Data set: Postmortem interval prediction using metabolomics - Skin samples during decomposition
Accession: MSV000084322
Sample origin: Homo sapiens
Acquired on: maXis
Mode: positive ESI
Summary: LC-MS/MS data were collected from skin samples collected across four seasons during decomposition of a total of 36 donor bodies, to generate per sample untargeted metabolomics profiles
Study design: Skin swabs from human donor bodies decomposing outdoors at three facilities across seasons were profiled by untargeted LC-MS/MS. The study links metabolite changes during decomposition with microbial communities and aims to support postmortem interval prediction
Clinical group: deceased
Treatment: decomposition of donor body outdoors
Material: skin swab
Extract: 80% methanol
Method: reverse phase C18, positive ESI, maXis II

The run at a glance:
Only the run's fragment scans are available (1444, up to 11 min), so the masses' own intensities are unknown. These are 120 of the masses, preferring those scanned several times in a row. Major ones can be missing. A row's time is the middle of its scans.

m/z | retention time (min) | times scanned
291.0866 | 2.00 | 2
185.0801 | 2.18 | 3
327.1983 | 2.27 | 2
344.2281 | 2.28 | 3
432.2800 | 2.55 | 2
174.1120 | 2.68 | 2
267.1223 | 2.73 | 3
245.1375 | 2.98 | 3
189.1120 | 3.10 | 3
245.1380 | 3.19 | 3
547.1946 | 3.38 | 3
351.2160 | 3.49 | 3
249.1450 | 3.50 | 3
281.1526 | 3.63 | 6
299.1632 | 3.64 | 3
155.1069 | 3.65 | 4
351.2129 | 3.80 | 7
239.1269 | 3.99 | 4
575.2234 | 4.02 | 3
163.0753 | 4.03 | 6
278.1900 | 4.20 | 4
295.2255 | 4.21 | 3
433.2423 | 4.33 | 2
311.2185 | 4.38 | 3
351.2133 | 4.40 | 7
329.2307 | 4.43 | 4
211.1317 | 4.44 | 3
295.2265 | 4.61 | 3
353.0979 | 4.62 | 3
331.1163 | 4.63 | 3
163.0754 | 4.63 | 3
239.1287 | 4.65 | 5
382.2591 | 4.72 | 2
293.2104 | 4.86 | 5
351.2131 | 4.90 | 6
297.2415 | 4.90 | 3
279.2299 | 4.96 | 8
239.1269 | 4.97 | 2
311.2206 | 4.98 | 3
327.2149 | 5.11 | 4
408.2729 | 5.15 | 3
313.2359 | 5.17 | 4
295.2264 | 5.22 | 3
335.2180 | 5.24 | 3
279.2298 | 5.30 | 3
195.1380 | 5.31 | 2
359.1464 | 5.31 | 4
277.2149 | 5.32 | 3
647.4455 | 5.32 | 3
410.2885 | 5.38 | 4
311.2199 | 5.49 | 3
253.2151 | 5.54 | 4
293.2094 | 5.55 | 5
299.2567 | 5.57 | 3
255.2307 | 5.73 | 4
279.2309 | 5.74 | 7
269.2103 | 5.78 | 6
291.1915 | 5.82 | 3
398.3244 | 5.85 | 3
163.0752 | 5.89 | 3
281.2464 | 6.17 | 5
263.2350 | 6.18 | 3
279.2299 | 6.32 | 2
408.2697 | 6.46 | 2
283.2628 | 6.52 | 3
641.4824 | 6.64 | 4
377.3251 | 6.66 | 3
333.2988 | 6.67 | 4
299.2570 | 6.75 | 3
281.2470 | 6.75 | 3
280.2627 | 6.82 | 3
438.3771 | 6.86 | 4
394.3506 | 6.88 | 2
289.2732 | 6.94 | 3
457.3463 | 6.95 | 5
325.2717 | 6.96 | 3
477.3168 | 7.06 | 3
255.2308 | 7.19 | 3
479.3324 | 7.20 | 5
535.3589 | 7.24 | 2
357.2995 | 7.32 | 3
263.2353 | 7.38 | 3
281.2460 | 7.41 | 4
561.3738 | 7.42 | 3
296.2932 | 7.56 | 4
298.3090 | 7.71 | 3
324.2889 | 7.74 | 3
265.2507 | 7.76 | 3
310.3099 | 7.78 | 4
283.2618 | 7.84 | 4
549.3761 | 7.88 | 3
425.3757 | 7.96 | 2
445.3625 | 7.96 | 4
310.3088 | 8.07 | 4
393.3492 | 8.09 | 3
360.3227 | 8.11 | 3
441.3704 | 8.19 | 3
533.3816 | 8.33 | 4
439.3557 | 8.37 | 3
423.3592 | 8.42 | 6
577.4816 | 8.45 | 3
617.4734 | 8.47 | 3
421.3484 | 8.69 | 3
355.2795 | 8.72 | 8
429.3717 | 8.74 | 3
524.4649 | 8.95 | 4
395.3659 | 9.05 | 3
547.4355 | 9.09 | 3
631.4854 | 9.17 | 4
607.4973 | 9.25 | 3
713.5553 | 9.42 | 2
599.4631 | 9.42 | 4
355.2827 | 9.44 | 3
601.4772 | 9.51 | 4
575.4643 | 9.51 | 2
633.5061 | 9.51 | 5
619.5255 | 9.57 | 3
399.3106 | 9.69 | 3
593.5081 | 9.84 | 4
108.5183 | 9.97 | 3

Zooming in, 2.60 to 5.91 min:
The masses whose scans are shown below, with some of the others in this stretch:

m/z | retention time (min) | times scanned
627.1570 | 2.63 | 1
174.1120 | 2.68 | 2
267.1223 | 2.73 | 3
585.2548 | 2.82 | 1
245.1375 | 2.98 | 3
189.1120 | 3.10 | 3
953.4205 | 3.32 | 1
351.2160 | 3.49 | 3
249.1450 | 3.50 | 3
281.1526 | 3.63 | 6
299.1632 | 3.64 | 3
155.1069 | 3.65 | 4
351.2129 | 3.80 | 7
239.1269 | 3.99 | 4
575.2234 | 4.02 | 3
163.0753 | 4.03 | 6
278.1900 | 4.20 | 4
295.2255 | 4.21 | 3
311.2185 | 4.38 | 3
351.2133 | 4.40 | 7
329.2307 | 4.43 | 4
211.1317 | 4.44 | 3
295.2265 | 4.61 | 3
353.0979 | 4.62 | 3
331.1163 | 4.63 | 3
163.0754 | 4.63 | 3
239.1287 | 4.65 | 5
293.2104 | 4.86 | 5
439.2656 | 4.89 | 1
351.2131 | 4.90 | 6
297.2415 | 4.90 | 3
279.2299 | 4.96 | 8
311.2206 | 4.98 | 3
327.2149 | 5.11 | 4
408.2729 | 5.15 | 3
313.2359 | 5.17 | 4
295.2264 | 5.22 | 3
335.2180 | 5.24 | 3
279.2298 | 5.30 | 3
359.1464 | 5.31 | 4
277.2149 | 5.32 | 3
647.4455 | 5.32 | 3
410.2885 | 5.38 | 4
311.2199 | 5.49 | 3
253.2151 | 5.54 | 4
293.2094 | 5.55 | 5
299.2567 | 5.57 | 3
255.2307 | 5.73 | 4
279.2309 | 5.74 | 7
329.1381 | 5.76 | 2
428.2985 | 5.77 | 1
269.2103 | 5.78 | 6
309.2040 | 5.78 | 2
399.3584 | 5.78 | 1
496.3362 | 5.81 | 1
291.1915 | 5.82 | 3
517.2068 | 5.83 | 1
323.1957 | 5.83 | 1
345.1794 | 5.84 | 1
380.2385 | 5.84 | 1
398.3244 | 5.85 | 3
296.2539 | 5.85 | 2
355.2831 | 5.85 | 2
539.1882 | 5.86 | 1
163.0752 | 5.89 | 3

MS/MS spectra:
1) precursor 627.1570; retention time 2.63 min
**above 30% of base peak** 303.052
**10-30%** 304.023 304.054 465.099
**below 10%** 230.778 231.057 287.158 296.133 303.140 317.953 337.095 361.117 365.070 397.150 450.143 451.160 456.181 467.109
Tentative composition C27H31O17+. Confidence 0.87.
Annotated peaks: 465.099: C21H21O12+ loss of C6H10O5 | 451.160: C22H27O10+ loss of C5H4O7 | 397.150: C19H25O9+ | 365.070: C13H17O12+ | 361.117: C15H21O10+ | 303.140: C21H19O2+ | 303.052: C15H11O7+

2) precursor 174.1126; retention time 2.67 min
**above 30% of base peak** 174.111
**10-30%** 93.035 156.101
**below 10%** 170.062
Ion C8H16NO3+, likely [M+H]+ of C8H15NO3; structure open. Confidence 0.93.
Annotated peaks: 174.111: precursor | 156.101: C8H14NO2+ loss of H2O | 93.035: C6H5O+
Structure candidates for C8H15NO3 [M+H]+, most likely first: swainsonine, OC1CN2CCCC(O)C2C1O, p=0.36 | something else, p=0.64

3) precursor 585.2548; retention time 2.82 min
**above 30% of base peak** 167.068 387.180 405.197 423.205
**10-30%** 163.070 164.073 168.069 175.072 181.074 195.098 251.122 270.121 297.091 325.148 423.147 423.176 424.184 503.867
Tentative composition C28H41O13+. This scan alone may not settle the call. Confidence 0.78.
Annotated peaks: 423.205: C22H31O8+ loss of C6H10O5 | 423.176: C25H27O6+ | 423.147: C17H27O12+ loss of C11H14O | 405.197: C15H33O12+ loss of C13H8O | 387.180: C22H27O6+ loss of C6H14O7 | 325.148: C13H25O9+ | 297.091: C21H13O2+
Structure candidates for C28H40O13 [M+H]+, most likely first: COc1cc(CC(CO)C(COC2OC(CO)C(O)C(O)C2O)Cc2cc(OC)c(O)c(OC)c2)cc(OC)c1O, p=0.21 | COc1cc(CC(CO)C(CO)Cc2cc(OC)c(OC3OC(CO)C(O)C(O)C3O)c(OC)c2)cc(OC)c1O, p=0.06 | something else, p=0.73

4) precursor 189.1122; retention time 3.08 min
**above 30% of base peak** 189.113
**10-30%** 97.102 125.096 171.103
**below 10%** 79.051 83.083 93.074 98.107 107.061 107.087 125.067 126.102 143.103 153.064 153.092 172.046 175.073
C9H16O4, seen as [M+H]+. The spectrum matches Azelaic acid, O=C(O)CCCCCCCC(=O)O (MSI level 2). Shorthand FA 9:1;O2. Isomers are not excluded.
Annotated peaks: 189.113: precursor | 171.103: C9H15O3+ loss of H2O | 153.092: C9H13O2+ loss of 2 H2O | 125.096: C8H13O+ loss of CH2O2 + H2O | 107.087: C8H11+ | 97.102: C7H13+ loss of C2H4O4

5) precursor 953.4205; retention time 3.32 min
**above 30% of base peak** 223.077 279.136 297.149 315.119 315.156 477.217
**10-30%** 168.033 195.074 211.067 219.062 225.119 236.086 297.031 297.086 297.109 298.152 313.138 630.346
Ion C50H65O18+, likely [2M+H]+ of C25H32O9; structure open. Another ion of the same compound would help confirm this. Confidence 0.77.
Annotated peaks: 315.156: C19H23O4+ | 315.119: C25H15+ | 297.149: C19H21O3+ | 279.136: C19H19O2+ | 223.077: C15H11O2+

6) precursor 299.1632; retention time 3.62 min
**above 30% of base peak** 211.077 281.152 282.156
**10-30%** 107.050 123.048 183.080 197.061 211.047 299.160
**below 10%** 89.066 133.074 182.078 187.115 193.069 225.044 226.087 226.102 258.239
Ion formula C19H23O3+; adduct and structure open. Confidence 0.93.
Annotated peaks: 281.152: C19H21O2+ loss of H2O | 211.077: C14H11O2+ loss of C5H12O | 197.061: C13H9O2+ loss of C6H14O | 183.080: C13H11O+ loss of C6H12O2 | 107.050: C7H7O+ loss of C12H16O2
Structure candidates for C19H22O3 [M+H]+, most likely first: Deoxyneocryptotanshinone, CC(C)C1=C(O)c2ccc3c(c2C(=O)C1=O)CCCC3(C)C, p=0.10 | 4-methoxy-3-pentyl-2-phenylbenzoic acid, CCCCCc1c(OC)ccc(C(=O)O)c1-c1ccccc1, p=0.07 | CC1COC2c3ccc4c(c3C(=O)C(=O)C12)CCCC4(C)C, p=0.05 | something else, p=0.78

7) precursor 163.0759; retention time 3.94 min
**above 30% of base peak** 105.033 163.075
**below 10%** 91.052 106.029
Ion formula C10H11O2+; adduct and structure open. Possibly formed in the source. Confidence 0.92.
Annotated peaks: 163.075: precursor | 105.033: C7H5O+ loss of C3H6O

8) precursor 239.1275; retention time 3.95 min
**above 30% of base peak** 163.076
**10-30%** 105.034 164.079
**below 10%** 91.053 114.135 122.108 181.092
Ion C13H19O4+, likely [M+H]+ of C13H18O4; structure open. Confidence 1.00.
Annotated peaks: 163.076: C10H11O2+ loss of C3H8O2 | 105.034: C7H5O+ loss of C6H14O3

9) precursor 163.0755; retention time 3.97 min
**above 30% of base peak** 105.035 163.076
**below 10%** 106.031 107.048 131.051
Ion formula C10H11O2+; adduct and structure open. Possibly formed in the source. Confidence 0.92.
Annotated peaks: 163.076: precursor | 131.051: C9H7O+ loss of CH4O | 107.048: C7H7O+ loss of C3H4O | 105.035: C7H5O+ loss of C3H6O

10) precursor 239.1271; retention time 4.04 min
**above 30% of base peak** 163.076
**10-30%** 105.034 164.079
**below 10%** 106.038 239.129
Ion C13H19O4+, likely [M+H]+ of C13H18O4; structure open. Confidence 1.00. Likely class: Benzene and substituted derivatives.
Annotated peaks: 239.129: precursor | 163.076: C10H11O2+ loss of C3H8O2 | 105.034: C7H5O+ loss of C6H14O3

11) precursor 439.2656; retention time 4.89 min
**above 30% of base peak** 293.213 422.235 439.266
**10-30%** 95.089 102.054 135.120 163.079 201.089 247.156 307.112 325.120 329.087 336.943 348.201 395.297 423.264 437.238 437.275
Precursor loses C3H9NO2 to 348.201. By mass alone: 102.054 C4H8NO2+. No formula scored well. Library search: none.

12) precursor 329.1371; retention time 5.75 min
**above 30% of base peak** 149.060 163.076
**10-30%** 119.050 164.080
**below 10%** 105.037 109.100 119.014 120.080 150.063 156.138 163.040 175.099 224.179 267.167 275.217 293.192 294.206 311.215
Tentatively 2-(2-benzoyloxyethoxy)ethyl 4-methylbenzoate, Cc1ccc(C(=O)OCCOCCOC(=O)c2ccccc2)cc1 (C19H20O5, [M+H]+). Confidence 0.58.
Annotated peaks: 163.076: C10H11O2+ loss of C9H10O3 | 163.040: C9H7O3+ loss of C10H14O2 | 149.060: C9H9O2+ loss of C10H12O3 | 119.050: C8H7O+
Structure candidates for C19H20O5 [M+H]+, most likely first: 2-(2-benzoyloxyethoxy)ethyl 4-methylbenzoate, Cc1ccc(C(=O)OCCOCCOC(=O)c2ccccc2)cc1, p=0.58 | something else, p=0.42

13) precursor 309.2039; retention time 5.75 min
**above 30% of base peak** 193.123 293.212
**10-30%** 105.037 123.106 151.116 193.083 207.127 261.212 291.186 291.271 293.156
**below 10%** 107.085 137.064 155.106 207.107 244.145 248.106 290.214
Ion formula C18H29O4+; adduct and structure open. This scan alone may not settle the call.

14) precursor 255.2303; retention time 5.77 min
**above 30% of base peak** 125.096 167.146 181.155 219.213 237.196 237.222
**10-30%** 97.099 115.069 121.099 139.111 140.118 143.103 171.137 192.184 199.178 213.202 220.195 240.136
Ion formula C16H31O2+; adduct and structure open. Much of the strong signal is not assigned to this ion.

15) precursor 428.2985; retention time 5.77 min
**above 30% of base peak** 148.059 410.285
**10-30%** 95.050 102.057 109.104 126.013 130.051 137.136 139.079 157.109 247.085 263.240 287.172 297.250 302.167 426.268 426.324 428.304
Tentative composition C23H42NO6+.

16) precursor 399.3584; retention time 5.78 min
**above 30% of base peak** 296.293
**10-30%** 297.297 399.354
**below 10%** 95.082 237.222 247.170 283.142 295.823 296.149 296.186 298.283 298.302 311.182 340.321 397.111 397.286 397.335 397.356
[M+H]+ of C23H46N2O3; probably pendecamaine, CCCCCCCCCCCCCCCC(=O)NCCC[N+](C)(C)CC(=O)[O-] or a near isomer. This scan alone may not settle the call. Confidence 0.76.
Annotated peaks: 399.354: precursor | 296.293: C19H38NO+ loss of C4H9NO2

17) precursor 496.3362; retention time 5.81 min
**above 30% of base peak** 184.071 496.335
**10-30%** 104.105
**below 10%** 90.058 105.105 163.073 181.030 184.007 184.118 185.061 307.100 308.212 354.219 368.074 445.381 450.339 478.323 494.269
Ion formula C24H51NO7P+; adduct and structure open.

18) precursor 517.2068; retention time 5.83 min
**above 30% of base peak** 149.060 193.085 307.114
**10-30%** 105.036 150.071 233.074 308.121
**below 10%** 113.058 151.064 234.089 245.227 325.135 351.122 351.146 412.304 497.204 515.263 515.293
Tentative composition C27H33O10+. This scan alone may not settle the call. Confidence 0.86.
Annotated peaks: 351.146: C18H23O7+ loss of C9H10O3 | 351.122: C21H19O5+ loss of C6H14O5 | 193.085: C11H13O3+ | 149.060: C9H9O2+ | 113.058: C6H9O2+
Structure candidates for C27H32O10 [M+H]+, most likely first: O=C(CCCC(=O)OCCOCCOC(=O)c1ccccc1)OCCOCCOC(=O)c1ccccc1 (in silico), p=0.12 | CC(C)(C(=O)OCCOCCOC(=O)c1ccccc1)C(=O)OCCOCCOC(=O)c1ccccc1 (in silico), p=0.03 | something else, p=0.85

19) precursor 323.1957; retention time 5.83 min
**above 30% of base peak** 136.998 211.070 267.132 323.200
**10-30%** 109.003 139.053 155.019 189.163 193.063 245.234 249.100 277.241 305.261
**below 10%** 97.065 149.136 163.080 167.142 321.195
Tentative composition C15H32O5P+. This scan alone may not settle the call.

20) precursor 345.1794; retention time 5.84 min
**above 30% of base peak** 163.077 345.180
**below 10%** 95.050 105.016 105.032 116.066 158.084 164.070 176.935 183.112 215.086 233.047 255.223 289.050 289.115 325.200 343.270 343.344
Tentative composition C19H25N2O4+. This scan alone may not settle the call.

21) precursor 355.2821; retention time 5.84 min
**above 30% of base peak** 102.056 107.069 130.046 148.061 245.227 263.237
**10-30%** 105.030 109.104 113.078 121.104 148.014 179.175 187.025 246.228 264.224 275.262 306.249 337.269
Tentative composition C21H39O4+. Much of the strong signal is not assigned to this ion.

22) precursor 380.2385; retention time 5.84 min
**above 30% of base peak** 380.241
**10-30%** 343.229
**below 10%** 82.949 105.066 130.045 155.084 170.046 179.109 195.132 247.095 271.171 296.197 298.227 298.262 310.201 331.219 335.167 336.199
Ion formula C19H35NNaO5+; adduct and structure open. Another ion of the same compound would help confirm this.

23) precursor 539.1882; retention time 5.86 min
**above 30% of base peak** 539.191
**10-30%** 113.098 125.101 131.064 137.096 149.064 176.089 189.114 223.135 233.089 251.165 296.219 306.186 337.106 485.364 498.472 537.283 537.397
Ion formula C27H32NaO10+; adduct and structure open. Another ion of the same compound would help confirm this.

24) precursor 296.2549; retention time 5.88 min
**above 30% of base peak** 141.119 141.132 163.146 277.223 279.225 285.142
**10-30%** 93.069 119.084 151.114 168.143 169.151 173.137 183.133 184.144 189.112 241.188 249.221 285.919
Tentative composition C18H34NO2+. This scan alone may not settle the call. Much of the strong signal is not assigned to this ion.

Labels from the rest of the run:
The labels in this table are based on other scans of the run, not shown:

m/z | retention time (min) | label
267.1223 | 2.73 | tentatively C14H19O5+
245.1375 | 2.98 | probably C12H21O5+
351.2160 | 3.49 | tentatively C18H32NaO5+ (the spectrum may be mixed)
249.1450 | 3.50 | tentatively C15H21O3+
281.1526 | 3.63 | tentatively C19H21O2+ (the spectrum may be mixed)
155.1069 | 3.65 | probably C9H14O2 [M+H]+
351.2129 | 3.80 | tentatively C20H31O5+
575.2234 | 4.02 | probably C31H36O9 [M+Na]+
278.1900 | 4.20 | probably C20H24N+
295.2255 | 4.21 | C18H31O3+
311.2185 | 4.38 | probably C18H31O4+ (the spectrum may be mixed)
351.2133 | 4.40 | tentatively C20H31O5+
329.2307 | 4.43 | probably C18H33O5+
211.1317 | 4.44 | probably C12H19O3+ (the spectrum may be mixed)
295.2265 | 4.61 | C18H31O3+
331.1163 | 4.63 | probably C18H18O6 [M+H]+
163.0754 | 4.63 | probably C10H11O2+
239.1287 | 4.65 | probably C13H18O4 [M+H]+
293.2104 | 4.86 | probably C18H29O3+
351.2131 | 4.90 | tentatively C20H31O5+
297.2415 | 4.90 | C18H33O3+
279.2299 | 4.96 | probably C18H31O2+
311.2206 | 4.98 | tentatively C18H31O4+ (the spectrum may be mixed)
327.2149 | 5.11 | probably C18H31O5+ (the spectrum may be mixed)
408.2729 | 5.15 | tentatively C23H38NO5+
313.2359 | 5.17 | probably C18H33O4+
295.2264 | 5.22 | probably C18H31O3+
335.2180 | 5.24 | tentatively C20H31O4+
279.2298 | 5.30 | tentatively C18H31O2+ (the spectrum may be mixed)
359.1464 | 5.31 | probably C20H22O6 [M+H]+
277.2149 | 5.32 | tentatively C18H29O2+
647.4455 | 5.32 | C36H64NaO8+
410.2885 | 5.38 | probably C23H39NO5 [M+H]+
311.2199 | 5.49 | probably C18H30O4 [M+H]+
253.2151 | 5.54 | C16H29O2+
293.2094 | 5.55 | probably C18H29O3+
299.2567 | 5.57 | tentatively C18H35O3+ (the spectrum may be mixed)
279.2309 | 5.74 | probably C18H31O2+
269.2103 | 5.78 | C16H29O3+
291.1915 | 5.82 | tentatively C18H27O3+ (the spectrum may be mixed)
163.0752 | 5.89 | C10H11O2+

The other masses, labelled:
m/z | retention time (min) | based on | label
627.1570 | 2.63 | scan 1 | tentatively C27H31O17+
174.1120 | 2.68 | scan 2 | probably C8H15NO3 [M+H]+
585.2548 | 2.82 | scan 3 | tentatively C28H41O13+
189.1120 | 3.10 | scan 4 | putatively Azelaic acid, C9H16O4 [M+H]+
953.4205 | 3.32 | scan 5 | probably C25H32O9 [2M+H]+
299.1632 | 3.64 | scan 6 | C19H23O3+
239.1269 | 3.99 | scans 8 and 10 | probably C13H18O4 [M+H]+
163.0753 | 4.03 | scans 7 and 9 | C10H11O2+
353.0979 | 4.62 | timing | probably [M+Na]+ of the molecule that gives 331.1163 (C18H18O6)
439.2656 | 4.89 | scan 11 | unknown
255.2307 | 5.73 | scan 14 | probably C16H31O2+ (the spectrum may be mixed)
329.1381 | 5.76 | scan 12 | tentatively 2-(2-benzoyloxyethoxy)ethyl 4-methylbenzoate, C19H20O5 [M+H]+, usually a lab contaminant
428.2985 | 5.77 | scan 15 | tentatively C23H42NO6+
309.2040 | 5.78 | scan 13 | probably C18H29O4+
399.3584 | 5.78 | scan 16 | likely pendecamaine or an isomer, C23H46N2O3 [M+H]+, usually a lab contaminant
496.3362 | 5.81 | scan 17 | probably C24H51NO7P+
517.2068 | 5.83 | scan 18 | tentatively C27H33O10+
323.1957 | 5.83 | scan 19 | tentatively C15H32O5P+
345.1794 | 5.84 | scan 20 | tentatively C19H25N2O4+
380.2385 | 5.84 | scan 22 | probably C19H35NNaO5+
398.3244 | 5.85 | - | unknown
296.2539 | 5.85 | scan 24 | tentatively C18H34NO2+ (the spectrum may be mixed)
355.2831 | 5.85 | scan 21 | tentatively C21H39O4+ (the spectrum may be mixed)
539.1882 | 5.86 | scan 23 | probably C27H32NaO10+

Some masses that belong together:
- At 4.63 min, 2 masses probably come from one molecule, C18H18O6: 331.1163 [M+H]+ and 353.0979 [M+Na]+.